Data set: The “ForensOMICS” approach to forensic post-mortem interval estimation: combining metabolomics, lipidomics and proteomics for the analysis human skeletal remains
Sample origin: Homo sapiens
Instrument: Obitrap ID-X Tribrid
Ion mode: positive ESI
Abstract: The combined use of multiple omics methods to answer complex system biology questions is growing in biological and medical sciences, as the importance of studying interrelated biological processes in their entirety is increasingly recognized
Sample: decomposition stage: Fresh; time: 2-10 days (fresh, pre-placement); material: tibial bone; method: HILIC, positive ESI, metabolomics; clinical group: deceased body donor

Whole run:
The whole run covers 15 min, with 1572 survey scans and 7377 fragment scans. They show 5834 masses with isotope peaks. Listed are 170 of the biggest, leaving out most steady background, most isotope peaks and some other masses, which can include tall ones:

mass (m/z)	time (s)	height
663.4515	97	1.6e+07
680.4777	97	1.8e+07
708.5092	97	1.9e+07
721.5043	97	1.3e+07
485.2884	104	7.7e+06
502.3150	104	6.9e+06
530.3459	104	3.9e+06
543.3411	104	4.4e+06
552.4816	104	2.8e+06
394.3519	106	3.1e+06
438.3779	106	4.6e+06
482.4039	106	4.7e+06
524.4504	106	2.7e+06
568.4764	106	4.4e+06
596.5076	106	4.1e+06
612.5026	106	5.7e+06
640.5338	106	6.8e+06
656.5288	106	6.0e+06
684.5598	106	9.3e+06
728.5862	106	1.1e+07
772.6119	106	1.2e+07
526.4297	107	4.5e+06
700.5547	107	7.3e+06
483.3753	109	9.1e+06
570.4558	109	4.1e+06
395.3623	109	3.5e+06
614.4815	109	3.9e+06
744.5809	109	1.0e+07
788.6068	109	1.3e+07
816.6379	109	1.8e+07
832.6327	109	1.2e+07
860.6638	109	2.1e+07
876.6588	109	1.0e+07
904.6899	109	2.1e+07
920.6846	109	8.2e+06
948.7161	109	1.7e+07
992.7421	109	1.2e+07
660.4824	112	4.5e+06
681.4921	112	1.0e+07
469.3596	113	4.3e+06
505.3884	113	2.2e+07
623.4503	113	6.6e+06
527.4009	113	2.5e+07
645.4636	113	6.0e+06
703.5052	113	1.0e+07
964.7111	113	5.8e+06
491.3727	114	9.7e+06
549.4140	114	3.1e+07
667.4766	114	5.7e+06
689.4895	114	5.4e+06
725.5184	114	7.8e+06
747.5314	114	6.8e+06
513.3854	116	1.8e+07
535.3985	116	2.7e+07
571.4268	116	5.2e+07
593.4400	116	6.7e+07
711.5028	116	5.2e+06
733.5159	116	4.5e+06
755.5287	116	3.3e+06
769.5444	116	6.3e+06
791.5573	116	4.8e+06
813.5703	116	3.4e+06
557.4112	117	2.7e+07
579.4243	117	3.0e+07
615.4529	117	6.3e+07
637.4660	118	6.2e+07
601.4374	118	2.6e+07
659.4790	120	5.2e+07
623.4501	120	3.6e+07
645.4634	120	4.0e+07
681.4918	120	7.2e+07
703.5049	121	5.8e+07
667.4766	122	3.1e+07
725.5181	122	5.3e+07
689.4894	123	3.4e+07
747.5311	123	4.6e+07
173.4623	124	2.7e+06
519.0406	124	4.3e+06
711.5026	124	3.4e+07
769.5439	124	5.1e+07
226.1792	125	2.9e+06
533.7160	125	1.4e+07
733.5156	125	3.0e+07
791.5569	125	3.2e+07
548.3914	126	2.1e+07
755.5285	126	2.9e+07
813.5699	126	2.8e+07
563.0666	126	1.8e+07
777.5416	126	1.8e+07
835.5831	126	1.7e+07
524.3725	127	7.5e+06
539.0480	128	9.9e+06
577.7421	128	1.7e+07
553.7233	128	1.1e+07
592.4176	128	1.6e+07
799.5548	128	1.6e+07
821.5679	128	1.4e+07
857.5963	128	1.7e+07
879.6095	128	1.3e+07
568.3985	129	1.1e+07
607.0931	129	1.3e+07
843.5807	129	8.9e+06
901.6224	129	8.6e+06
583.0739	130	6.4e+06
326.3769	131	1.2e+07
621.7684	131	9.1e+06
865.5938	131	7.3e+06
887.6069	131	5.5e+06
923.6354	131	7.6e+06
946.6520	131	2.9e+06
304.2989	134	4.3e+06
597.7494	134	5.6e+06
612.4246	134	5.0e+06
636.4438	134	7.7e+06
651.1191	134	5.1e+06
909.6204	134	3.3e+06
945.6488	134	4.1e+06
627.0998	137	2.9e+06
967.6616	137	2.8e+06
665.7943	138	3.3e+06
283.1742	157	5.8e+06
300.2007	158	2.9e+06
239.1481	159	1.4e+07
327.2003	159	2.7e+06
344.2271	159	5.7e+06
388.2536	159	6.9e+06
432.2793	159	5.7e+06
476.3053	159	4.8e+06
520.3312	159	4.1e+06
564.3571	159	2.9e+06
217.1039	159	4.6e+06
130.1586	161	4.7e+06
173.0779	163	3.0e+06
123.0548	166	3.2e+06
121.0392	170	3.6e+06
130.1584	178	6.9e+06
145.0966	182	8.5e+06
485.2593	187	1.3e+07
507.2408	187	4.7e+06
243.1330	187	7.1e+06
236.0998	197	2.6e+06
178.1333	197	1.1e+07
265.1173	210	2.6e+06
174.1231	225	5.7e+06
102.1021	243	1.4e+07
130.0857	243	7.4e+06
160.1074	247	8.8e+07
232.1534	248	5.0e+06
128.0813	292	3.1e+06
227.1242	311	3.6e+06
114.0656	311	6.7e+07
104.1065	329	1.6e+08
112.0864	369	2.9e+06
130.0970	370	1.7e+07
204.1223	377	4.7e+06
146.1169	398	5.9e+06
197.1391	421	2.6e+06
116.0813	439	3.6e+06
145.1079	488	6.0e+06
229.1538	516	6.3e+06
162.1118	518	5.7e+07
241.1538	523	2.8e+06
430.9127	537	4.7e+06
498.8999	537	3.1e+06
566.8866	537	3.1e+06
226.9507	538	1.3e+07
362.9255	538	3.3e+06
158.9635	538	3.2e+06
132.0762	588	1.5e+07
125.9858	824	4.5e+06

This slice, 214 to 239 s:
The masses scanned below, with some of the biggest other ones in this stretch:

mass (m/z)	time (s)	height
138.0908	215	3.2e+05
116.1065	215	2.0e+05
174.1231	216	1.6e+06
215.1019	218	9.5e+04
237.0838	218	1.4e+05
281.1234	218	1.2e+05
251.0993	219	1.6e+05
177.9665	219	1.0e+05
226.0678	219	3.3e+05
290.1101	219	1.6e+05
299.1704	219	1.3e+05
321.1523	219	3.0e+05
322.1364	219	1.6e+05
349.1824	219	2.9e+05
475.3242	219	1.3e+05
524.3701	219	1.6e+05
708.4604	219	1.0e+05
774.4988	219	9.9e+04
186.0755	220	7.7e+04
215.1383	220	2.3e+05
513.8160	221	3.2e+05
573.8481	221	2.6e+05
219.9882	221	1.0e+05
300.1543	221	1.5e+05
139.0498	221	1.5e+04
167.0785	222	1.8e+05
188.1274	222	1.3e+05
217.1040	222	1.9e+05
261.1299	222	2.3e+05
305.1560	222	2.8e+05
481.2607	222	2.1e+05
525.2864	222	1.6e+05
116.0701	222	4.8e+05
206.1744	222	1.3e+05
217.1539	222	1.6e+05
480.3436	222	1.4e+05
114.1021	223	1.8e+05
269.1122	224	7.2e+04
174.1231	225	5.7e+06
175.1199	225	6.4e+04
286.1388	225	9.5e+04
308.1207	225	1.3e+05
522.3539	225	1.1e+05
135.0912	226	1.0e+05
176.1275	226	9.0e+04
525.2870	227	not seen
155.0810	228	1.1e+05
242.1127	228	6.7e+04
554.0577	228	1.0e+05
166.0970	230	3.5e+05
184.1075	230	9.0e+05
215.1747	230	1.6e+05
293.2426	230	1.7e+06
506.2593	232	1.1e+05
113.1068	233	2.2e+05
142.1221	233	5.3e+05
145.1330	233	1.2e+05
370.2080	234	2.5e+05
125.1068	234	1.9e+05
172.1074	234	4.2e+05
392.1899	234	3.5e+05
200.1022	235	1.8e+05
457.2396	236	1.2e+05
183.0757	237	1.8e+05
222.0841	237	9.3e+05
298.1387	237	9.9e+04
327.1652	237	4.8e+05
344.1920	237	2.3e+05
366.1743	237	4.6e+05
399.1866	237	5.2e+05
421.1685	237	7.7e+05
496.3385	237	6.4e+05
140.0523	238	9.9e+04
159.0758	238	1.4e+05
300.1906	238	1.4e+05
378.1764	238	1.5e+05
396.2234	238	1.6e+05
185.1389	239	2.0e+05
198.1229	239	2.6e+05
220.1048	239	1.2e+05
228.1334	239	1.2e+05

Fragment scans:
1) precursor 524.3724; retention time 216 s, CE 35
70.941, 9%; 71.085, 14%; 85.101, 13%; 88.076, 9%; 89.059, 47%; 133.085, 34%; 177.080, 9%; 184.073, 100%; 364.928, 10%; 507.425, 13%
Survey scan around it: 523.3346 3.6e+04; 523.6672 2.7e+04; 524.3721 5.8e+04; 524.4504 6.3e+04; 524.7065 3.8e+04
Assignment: No formula scored well. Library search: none. The spectrum may be mixed.

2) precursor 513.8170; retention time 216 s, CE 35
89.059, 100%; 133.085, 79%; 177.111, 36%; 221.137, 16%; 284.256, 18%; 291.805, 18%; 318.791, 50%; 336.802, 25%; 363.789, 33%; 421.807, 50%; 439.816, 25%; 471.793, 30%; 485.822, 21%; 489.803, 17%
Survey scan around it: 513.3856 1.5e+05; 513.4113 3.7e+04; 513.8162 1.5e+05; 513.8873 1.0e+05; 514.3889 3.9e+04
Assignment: Reads as inorganic or metal-containing ion. The spectrum may be mixed.

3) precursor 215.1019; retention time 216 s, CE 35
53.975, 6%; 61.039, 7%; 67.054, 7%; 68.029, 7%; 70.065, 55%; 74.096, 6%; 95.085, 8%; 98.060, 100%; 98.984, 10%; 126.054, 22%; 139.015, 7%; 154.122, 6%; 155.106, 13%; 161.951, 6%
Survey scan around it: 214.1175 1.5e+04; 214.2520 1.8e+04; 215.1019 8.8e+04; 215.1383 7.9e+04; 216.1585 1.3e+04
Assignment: C9H15N2O4+; most likely C9H14N2O4 as [M+H]+. No structure assigned.
Fragment ions: m/z 67.054 C5H7+; m/z 70.065 C4H8N+; m/z 74.096 C4H12N+; m/z 95.085 C7H11+; m/z 98.060 C5H8NO+; m/z 126.054 C6H8NO2+ (C3H7NO2 lost)
Chance of each structure for C9H14N2O4 [M+H]+: CC(NC(=O)C1CCCN1C=O)C(=O)O (in silico) 19%; not listed 81%

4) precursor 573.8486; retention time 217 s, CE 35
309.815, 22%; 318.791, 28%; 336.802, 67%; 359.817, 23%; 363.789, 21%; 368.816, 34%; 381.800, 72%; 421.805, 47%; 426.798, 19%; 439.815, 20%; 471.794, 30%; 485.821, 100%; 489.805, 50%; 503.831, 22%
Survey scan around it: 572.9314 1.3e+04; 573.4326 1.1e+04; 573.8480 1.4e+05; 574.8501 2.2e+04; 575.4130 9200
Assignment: Reads as inorganic or metal-containing ion.

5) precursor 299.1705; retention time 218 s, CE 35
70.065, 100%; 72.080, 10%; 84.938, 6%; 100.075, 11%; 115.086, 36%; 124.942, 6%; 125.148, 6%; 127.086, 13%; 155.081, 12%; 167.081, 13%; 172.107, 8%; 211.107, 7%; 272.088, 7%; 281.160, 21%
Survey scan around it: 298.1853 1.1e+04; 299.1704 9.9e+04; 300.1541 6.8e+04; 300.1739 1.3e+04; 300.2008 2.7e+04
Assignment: C13H23N4O4+; most likely C13H22N4O4 as [M+H]+. No structure assigned.
Fragment ions: m/z 70.065 C4H8N+; m/z 72.080 C4H10N+; m/z 100.075 C5H10NO+; m/z 115.086 C5H11N2O+; m/z 127.086 C6H11N2O+; m/z 155.081 C7H11N2O2+; m/z 167.081 C8H11N2O2+; m/z 172.107 C7H14N3O2+; m/z 211.107 C10H15N2O3+ (C3H8N2O lost); m/z 281.160 C13H21N4O3+ (H2O lost)
Chance of each structure for C13H22N4O4 [M+H]+: CC(C)C(NC=O)C(=O)NCC(=O)N1CCCC1C(N)=O (in silico) 13%; not listed 87%

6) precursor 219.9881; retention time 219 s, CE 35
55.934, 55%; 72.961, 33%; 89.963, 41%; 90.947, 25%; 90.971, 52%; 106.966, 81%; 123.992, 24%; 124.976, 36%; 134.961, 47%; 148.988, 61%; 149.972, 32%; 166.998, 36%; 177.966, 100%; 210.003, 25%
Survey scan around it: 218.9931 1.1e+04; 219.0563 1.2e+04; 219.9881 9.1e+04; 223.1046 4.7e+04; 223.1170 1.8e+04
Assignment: Reads as inorganic or metal-containing ion.

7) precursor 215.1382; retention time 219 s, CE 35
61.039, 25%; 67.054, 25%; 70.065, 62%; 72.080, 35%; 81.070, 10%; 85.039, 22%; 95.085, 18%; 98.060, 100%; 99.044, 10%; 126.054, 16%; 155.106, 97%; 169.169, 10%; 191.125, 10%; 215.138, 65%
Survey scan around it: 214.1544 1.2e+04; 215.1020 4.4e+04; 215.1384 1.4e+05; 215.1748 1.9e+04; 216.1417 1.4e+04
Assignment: C10H19N2O3+; most likely C10H18N2O3 as [M+H]+. No structure assigned.
Fragment ions: m/z 67.054 C5H7+; m/z 70.065 C4H8N+; m/z 72.080 C4H10N+; m/z 81.070 C6H9+; m/z 85.039 C3H5N2O+; m/z 95.085 C7H11+; m/z 98.060 C5H8NO+; m/z 99.044 C5H7O2+; m/z 126.054 C6H8NO2+ (C4H11NO lost); m/z 155.106 C9H15O2+ (CH4N2O lost); m/z 215.138 C10H19N2O3+ precursor
Chance of each structure for C10H18N2O3 [M+H]+: Dethiobiotin, CC1NC(=O)NC1CCCCCC(=O)O 35%; COC(=O)CC1NC(=O)NC1CC(C)C 5%; CCCCCCC(=O)CC(=O)NC(N)=O (in silico) 4%; not listed 56%

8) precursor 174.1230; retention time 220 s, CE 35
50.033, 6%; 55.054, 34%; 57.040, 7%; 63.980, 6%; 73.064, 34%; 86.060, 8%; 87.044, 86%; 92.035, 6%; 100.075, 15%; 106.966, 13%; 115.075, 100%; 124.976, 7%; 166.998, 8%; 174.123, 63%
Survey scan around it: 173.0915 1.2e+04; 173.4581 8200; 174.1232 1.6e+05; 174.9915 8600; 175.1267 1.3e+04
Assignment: C7H16N3O2+; most likely C7H15N3O2 as [M+H]+. No structure assigned. A better scan would help confirm this.
Fragment ions: m/z 55.054 C4H7+; m/z 73.064 C4H9O+; m/z 86.060 C4H8NO+ (C3H8N2O lost); m/z 87.044 C4H7O2+ (C3H9N3 lost); m/z 100.075 C5H10NO+ (C2H6N2O lost); m/z 115.075 C6H11O2+ (CH5N3 lost); m/z 174.123 C7H16N3O2+ precursor
Chance of each structure for C7H15N3O2 [M+H]+: ethyl 4-(diaminomethylideneamino)butanoate, CCOC(=O)CCCNC(=N)N (in silico) 15%; not listed 85%

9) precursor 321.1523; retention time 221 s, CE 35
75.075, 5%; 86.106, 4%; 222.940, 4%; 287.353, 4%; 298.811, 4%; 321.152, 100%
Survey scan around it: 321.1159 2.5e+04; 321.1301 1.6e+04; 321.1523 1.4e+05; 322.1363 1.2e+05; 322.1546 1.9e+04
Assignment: Appears at about the same time as scan 5, and together they fit one molecule, C13H22N4O4, as [M+H]+ there and [M+Na]+ here. So this ion is probably C13H22N4NaO4+.

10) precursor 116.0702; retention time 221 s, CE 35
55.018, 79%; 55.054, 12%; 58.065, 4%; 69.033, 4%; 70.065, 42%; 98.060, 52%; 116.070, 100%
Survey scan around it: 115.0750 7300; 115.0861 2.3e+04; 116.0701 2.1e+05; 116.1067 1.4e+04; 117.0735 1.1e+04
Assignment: C5H10NO2+; most likely C5H9NO2 as [M+H]+. No structure assigned.
Fragment ions: m/z 55.018 C3H3O+ (C2H7NO lost); m/z 55.054 C4H7+ (CH3NO2 lost); m/z 58.065 C3H8N+ (C2H2O2 lost); m/z 69.033 C4H5O+ (CH5NO lost); m/z 70.065 C4H8N+ (CH2O2 lost); m/z 98.060 C5H8NO+ (H2O lost); m/z 116.070 C5H10NO2+ precursor
Chance of each structure for C5H9NO2 [M+H]+: 5-hydroxypiperidin-2-one, O=C1CCC(O)CN1 7%; 5-(hydroxymethyl)pyrrolidin-2-one, O=C1CCC(CO)N1 5%; not listed 88%

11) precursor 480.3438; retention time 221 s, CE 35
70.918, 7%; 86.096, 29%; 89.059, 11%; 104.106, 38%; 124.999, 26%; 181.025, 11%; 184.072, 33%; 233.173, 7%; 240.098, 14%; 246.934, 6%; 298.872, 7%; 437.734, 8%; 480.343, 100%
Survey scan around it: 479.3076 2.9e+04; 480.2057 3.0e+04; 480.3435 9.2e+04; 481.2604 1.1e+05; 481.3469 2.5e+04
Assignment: C24H51NO6P+; most likely C24H50NO6P as [M+H]+. No structure assigned.
Fragment ions: m/z 86.096 C5H12N+; m/z 104.106 C5H14NO+; m/z 124.999 C2H6O4P+; m/z 181.025 C5H10O5P+; m/z 184.072 C5H15NO4P+; m/z 240.098 C8H19NO5P+; m/z 480.343 C24H51NO6P+ precursor

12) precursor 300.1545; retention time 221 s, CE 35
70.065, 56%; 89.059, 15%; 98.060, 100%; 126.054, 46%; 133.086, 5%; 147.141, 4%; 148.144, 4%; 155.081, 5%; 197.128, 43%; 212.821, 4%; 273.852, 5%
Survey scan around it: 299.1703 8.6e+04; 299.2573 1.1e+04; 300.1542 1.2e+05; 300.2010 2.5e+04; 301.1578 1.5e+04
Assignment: C13H22N3O5+; most likely C13H21N3O5 as [M+H]+. No structure assigned.
Fragment ions: m/z 70.065 C4H8N+; m/z 89.059 C4H9O2+; m/z 98.060 C5H8NO+; m/z 126.054 C6H8NO2+; m/z 133.086 C6H13O3+; m/z 148.144 C6H18N3O+; m/z 155.081 C7H11N2O2+; m/z 197.128 C10H17N2O2+
Chance of each structure for C13H21N3O5 [M+H]+: CC(C)C(NC(=O)C1CCCN1C=O)C(=O)NCC(=O)O (in silico) 14%; CC(C)C(NC(=O)CNC(=O)C1CCCN1C=O)C(=O)O (in silico) 7%; not listed 79%

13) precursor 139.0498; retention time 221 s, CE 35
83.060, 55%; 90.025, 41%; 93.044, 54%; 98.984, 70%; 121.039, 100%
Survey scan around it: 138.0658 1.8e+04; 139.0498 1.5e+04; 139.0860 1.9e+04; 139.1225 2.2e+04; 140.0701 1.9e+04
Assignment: C6H7N2O2+; most likely C6H6N2O2 as [M+H]+. No structure assigned. The spectrum may be mixed.
Fragment ions: m/z 83.060 C4H7N2+ (C2O2 lost); m/z 93.044 C5H5N2+ (CH2O2 lost); m/z 121.039 C6H5N2O+ (H2O lost)
Chance of each structure for C6H6N2O2 [M+H]+: Urocanic acid, O=C(O)C=Cc1cnc[nH]1 36%; 2-aminonicotinic acid, Nc1ncccc1C(=O)O 12%; not listed 52%

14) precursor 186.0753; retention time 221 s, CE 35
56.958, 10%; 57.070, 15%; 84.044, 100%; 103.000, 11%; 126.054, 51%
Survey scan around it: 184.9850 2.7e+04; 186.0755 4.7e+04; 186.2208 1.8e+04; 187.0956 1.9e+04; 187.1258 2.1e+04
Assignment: C8H12NO4+; most likely C8H11NO4 as [M+H]+. No structure assigned.
Fragment ions: m/z 57.070 C4H9+; m/z 84.044 C4H6NO+; m/z 126.054 C6H8NO2+ (C2H4O2 lost)

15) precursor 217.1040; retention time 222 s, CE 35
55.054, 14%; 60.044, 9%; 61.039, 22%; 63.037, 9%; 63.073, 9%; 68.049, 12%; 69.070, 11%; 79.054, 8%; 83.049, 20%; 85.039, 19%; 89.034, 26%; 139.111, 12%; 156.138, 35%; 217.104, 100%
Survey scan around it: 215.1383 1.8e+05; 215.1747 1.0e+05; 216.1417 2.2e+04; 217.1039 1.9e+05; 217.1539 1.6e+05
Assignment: No formula scored well. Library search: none.

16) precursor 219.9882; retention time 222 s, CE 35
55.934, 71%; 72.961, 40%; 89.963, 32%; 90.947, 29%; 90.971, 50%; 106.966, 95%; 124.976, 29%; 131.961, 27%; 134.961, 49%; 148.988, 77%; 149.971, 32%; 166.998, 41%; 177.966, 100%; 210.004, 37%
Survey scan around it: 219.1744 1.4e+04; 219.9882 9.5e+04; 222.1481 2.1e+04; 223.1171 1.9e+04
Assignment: Reads as inorganic or metal-containing ion.

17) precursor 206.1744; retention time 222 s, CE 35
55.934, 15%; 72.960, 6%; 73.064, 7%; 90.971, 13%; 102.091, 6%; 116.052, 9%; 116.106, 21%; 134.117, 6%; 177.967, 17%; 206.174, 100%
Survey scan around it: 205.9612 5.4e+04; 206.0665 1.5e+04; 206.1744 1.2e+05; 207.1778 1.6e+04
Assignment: Best ion formula, uncertain: C10H24NO3+.

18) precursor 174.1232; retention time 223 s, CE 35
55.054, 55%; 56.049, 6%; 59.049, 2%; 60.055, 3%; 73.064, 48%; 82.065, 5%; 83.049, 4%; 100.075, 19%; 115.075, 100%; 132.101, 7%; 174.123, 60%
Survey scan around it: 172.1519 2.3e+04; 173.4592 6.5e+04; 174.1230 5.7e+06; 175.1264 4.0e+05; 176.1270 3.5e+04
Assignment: C7H16N3O2+; most likely C7H15N3O2 as [M+H]+. No structure assigned.
Fragment ions: m/z 55.054 C4H7+; m/z 56.049 C3H6N+; m/z 73.064 C4H9O+; m/z 82.065 C5H8N+ (C2H8N2O2 lost); m/z 100.075 C5H10NO+ (C2H6N2O lost); m/z 115.075 C6H11O2+ (CH5N3 lost); m/z 132.101 C6H14NO2+ (CH2N2 lost); m/z 174.123 C7H16N3O2+ precursor

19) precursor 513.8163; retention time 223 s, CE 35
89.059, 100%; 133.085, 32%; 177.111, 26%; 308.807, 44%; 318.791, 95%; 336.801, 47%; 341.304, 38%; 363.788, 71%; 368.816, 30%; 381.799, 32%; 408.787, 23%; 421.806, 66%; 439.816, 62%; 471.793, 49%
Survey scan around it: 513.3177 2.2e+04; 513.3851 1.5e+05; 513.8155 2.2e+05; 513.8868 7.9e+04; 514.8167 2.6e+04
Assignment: Reads as inorganic or metal-containing ion. The spectrum may be mixed.

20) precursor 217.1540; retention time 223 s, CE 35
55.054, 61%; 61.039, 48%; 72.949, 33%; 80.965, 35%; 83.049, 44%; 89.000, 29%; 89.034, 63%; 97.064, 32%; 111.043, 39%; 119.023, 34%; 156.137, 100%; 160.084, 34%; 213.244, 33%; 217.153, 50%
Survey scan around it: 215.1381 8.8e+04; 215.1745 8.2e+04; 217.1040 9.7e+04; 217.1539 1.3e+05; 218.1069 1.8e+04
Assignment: Ion formula C10H21N2O3+; adduct and structure open. A better scan would help confirm this.
Fragment ions: m/z 55.054 C4H7+; m/z 83.049 C5H7O+; m/z 89.034 C2H5N2O2+; m/z 97.064 C6H9O+; m/z 111.043 C6H7O2+; m/z 156.137 C9H18NO+ (CH3NO2 lost); m/z 217.153 C10H21N2O3+ precursor

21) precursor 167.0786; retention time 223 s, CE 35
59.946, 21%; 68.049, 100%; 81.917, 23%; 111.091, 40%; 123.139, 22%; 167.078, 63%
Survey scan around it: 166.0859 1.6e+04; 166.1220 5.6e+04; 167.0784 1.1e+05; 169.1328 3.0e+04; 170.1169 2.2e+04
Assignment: No formula scored well. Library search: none.

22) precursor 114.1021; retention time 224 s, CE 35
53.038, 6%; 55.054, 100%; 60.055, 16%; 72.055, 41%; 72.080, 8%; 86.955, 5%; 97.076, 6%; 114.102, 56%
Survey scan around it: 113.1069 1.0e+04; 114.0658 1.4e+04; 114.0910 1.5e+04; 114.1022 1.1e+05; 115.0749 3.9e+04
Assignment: C5H12N3+; most likely C5H11N3 as [M+H]+. No structure assigned.
Fragment ions: m/z 53.038 C4H5+ (CH7N3 lost); m/z 55.054 C4H7+ (CH5N3 lost); m/z 72.080 C4H10N+ (CH2N2 lost); m/z 97.076 C5H9N2+ (NH3 lost); m/z 114.102 C5H12N3+ precursor
Chance of each structure for C5H11N3 [M+H]+: 2-but-3-enylguanidine, C=CCCN=C(N)N 34%; 2-(cyclopropylmethyl)guanidine, NC(N)=NCC1CC1 5%; not listed 61%

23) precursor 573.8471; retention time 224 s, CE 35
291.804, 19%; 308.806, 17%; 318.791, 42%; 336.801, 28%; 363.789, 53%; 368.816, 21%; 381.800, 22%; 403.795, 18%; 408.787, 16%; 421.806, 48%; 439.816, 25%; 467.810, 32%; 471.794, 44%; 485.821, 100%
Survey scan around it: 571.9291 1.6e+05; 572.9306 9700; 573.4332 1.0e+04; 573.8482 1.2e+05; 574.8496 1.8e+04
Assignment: Reads as inorganic or metal-containing ion.

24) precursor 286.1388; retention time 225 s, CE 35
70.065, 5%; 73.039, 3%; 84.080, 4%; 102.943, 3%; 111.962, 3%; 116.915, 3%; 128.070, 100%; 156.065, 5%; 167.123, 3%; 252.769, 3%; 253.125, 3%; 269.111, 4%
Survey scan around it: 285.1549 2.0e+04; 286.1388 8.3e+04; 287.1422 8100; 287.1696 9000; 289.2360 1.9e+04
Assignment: C12H20N3O5+; most likely C12H19N3O5 as [M+H]+. No structure assigned.
Fragment ions: m/z 70.065 C4H8N+; m/z 84.080 C5H10N+; m/z 128.070 C6H10NO2+; m/z 156.065 C7H10NO3+; m/z 269.111 C12H17N2O5+ (NH3 lost)

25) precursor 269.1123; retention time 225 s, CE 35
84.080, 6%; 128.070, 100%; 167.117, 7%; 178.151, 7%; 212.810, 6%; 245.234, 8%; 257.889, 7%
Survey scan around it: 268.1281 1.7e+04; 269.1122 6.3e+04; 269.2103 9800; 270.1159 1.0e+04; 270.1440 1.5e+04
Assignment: Best ion formula, uncertain: C12H17N2O5+.
Fragment ions: m/z 84.080 C5H10N+; m/z 128.070 C6H10NO2+; m/z 167.117 C9H15N2O+

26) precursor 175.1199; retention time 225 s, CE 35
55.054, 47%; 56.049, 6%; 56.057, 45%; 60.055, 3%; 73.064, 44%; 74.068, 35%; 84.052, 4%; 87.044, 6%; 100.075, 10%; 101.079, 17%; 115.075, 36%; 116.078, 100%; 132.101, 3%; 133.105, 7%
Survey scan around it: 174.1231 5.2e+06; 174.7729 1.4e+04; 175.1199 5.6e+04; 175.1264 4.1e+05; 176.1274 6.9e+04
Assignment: No formula scored well. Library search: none. The spectrum may be mixed.

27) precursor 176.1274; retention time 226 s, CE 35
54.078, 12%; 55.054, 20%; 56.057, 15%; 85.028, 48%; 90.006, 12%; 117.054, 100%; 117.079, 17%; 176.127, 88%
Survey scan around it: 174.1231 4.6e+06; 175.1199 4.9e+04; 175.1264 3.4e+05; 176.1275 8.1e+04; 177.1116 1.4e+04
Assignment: Ion formula C8H18NO3+; adduct and structure open.
Fragment ions: m/z 55.054 C4H7+; m/z 85.028 C4H5O2+; m/z 117.054 C5H9O3+ (C3H9N lost); m/z 176.127 C8H18NO3+ precursor

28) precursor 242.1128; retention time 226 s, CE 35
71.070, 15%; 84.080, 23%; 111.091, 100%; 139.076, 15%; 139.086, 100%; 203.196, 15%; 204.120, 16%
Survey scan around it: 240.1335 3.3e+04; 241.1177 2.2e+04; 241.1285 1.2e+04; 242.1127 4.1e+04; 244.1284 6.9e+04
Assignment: C10H16N3O4+; most likely C10H15N3O4 as [M+H]+. No structure assigned. Likely class: Carboxylic acids and derivatives.
Fragment ions: m/z 84.080 C5H10N+; m/z 111.091 C6H11N2+; m/z 139.086 C7H11N2O+

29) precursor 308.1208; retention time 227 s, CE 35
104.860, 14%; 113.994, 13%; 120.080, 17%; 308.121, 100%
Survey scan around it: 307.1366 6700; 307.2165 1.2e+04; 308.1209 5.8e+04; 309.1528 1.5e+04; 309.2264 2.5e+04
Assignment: C12H19N3NaO5+; most likely C12H19N3O5 as [M+Na]+. No structure assigned. This ion alone may not settle the call.
Fragment ions: m/z 120.080 C8H10N+; m/z 308.121 C12H19N3NaO5+ precursor

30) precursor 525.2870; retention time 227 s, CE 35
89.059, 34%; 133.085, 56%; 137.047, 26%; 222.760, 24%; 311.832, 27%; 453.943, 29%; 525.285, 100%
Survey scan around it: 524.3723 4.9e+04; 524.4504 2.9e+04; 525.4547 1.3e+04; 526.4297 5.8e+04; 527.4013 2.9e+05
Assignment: [M+Na]+ of C22H46O12, probably undecaethylene glycol, OCCOCCOCCOCCOCCOCCOCCOCCOCCOCCOCCO.

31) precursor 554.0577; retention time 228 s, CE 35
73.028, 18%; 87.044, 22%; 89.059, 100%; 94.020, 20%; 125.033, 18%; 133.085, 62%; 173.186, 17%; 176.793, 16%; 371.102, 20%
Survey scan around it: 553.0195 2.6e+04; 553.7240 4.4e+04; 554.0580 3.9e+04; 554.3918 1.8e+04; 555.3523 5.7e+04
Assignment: No formula scored well. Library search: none. The spectrum may be mixed.

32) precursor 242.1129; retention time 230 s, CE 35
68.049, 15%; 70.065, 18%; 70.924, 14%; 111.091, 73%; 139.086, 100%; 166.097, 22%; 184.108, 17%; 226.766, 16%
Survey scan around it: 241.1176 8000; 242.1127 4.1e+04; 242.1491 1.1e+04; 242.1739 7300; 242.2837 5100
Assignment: C10H16N3O4+; most likely C10H15N3O4 as [M+H]+. No structure assigned.
Fragment ions: m/z 68.049 C4H6N+; m/z 70.065 C4H8N+; m/z 111.091 C6H11N2+; m/z 139.086 C7H11N2O+; m/z 166.097 C8H12N3O+ (C2H4O3 lost); m/z 184.108 C8H14N3O2+ (C2H2O2 lost)

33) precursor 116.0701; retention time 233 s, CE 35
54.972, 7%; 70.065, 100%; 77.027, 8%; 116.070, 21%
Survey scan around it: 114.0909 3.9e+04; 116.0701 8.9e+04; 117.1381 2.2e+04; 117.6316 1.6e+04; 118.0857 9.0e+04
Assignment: C5H10NO2+; most likely C5H9NO2 as [M+H]+. No structure assigned.
Fragment ions: m/z 70.065 C4H8N+ (CH2O2 lost); m/z 116.070 C5H10NO2+ precursor
Chance of each structure for C5H9NO2 [M+H]+: Proline, O=C(O)C1CCCN1 36%; Allylglycine, C=CCC(N)C(=O)O 4%; not listed 60%

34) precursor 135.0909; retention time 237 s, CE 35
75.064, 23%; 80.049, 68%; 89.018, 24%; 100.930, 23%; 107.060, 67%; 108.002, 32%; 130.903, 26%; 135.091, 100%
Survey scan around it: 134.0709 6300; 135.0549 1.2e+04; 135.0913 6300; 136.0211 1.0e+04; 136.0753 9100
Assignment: C8H11N2+; most likely C8H10N2 as [M+H]+. No structure assigned. A better scan would help confirm this. The spectrum may be mixed.
Fragment ions: m/z 80.049 C5H6N+ (C3H5N lost); m/z 107.060 C6H7N2+ (C2H4 lost); m/z 135.091 C8H11N2+ precursor
Chance of each structure for C8H10N2 [M+H]+: 6,7-Dihydro-5-methyl-5H-cyclopenta[b]pyrazine, CC1CCc2nccnc21 31%; 1-ethyl-5-ethynyl-2-methylimidazole, C#Cc1cnc(C)n1CC 5%; not listed 64%

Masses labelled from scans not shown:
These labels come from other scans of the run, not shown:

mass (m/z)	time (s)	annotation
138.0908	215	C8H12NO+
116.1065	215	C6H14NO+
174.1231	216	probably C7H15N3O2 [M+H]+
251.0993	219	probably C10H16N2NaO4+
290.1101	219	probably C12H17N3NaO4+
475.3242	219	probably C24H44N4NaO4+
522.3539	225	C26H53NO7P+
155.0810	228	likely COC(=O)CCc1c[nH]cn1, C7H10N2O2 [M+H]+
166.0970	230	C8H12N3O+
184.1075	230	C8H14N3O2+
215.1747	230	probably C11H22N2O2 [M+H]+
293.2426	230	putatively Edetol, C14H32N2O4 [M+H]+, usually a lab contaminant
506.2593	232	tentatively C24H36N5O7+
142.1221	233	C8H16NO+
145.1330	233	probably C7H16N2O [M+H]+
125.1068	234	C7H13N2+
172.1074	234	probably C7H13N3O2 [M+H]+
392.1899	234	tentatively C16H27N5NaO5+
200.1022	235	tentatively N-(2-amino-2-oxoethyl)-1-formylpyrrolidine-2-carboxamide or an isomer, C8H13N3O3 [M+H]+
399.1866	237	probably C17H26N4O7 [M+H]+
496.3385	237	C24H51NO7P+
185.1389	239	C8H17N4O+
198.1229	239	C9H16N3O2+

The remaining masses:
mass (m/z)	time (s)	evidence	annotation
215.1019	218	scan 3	probably C9H14N2O4 [M+H]+
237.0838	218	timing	probably [M+Na]+ of the molecule that gives 215.1019 (C9H14N2O4)
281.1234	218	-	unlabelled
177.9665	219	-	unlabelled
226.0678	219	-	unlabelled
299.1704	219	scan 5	probably C13H22N4O4 [M+H]+
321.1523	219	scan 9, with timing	probably [M+Na]+ of the molecule that gives 299.1704 (C13H22N4O4)
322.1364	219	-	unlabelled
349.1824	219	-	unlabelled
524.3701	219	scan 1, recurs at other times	unlabelled (perhaps background, or a peak's tail)
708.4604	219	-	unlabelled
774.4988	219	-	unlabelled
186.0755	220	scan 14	probably C8H11NO4 [M+H]+
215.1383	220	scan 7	probably C10H18N2O3 [M+H]+
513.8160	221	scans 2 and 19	probably an inorganic or metal-containing ion
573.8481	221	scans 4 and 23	probably an inorganic or metal-containing ion
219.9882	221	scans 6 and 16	probably an inorganic or metal-containing ion
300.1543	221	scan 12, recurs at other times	probably C13H21N3O5 [M+H]+ (perhaps background, or a peak's tail)
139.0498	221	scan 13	probably C6H6N2O2 [M+H]+ (the spectrum may be mixed)
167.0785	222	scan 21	unlabelled
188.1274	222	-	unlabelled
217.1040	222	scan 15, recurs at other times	unlabelled (perhaps background, or a peak's tail)
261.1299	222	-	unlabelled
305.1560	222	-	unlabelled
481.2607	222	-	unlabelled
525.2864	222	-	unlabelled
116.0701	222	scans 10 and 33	probably C5H9NO2 [M+H]+
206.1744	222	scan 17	tentatively C10H24NO3+
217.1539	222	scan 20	probably C10H21N2O3+
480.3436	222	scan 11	probably C24H50NO6P [M+H]+
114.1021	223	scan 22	probably C5H11N3 [M+H]+
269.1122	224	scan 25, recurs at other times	tentatively C12H17N2O5+ (perhaps background, or a peak's tail)
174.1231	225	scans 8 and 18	probably C7H15N3O2 [M+H]+
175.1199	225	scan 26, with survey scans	probably an isotope peak of 174.1231
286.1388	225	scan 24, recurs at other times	probably C12H19N3O5 [M+H]+ (perhaps background, or a peak's tail)
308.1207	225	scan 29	probably C12H19N3O5 [M+Na]+
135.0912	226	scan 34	probably C8H10N2 [M+H]+ (the spectrum may be mixed)
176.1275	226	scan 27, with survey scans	probably an isotope peak of 174.1231, and not the ion that its scan alone suggests
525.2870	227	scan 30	likely undecaethylene glycol, C22H46O12 [M+Na]+, usually a lab contaminant (not in the survey scan, so doubtful)
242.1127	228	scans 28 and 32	probably C10H15N3O4 [M+H]+
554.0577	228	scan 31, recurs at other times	unlabelled (perhaps background, or a peak's tail)
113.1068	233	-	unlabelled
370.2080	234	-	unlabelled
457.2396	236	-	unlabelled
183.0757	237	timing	probably [M+H-NH3]+ of the molecule that gives 200.1022 (C8H13N3O3)
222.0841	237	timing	probably [M+Na]+ of the molecule that gives 200.1022 (C8H13N3O3)
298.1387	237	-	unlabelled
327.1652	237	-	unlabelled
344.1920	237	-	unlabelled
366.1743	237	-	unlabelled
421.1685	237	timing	probably [M+Na]+ of the molecule that gives 399.1866 (C17H26N4O7)
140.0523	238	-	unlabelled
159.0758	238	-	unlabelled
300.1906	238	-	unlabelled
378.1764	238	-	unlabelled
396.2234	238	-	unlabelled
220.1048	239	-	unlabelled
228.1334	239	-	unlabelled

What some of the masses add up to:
- At 218 s, 2 masses probably come from one molecule, C9H14N2O4: 215.1019 [M+H]+ and 237.0838 [M+Na]+.
- At 219 s, 2 masses probably come from one molecule, C13H22N4O4: 299.1704 [M+H]+ and 321.1523 [M+Na]+.
- At 235 s, 3 masses probably come from one molecule, tentatively N-(2-amino-2-oxoethyl)-1-formylpyrrolidine-2-carboxamide or an isomer (C8H13N3O3): 200.1022 [M+H]+, 222.0841 [M+Na]+ and 183.0757 [M+H-NH3]+.
- At 237 s, 2 masses probably come from one molecule, C17H26N4O7: 399.1866 [M+H]+ and 421.1685 [M+Na]+.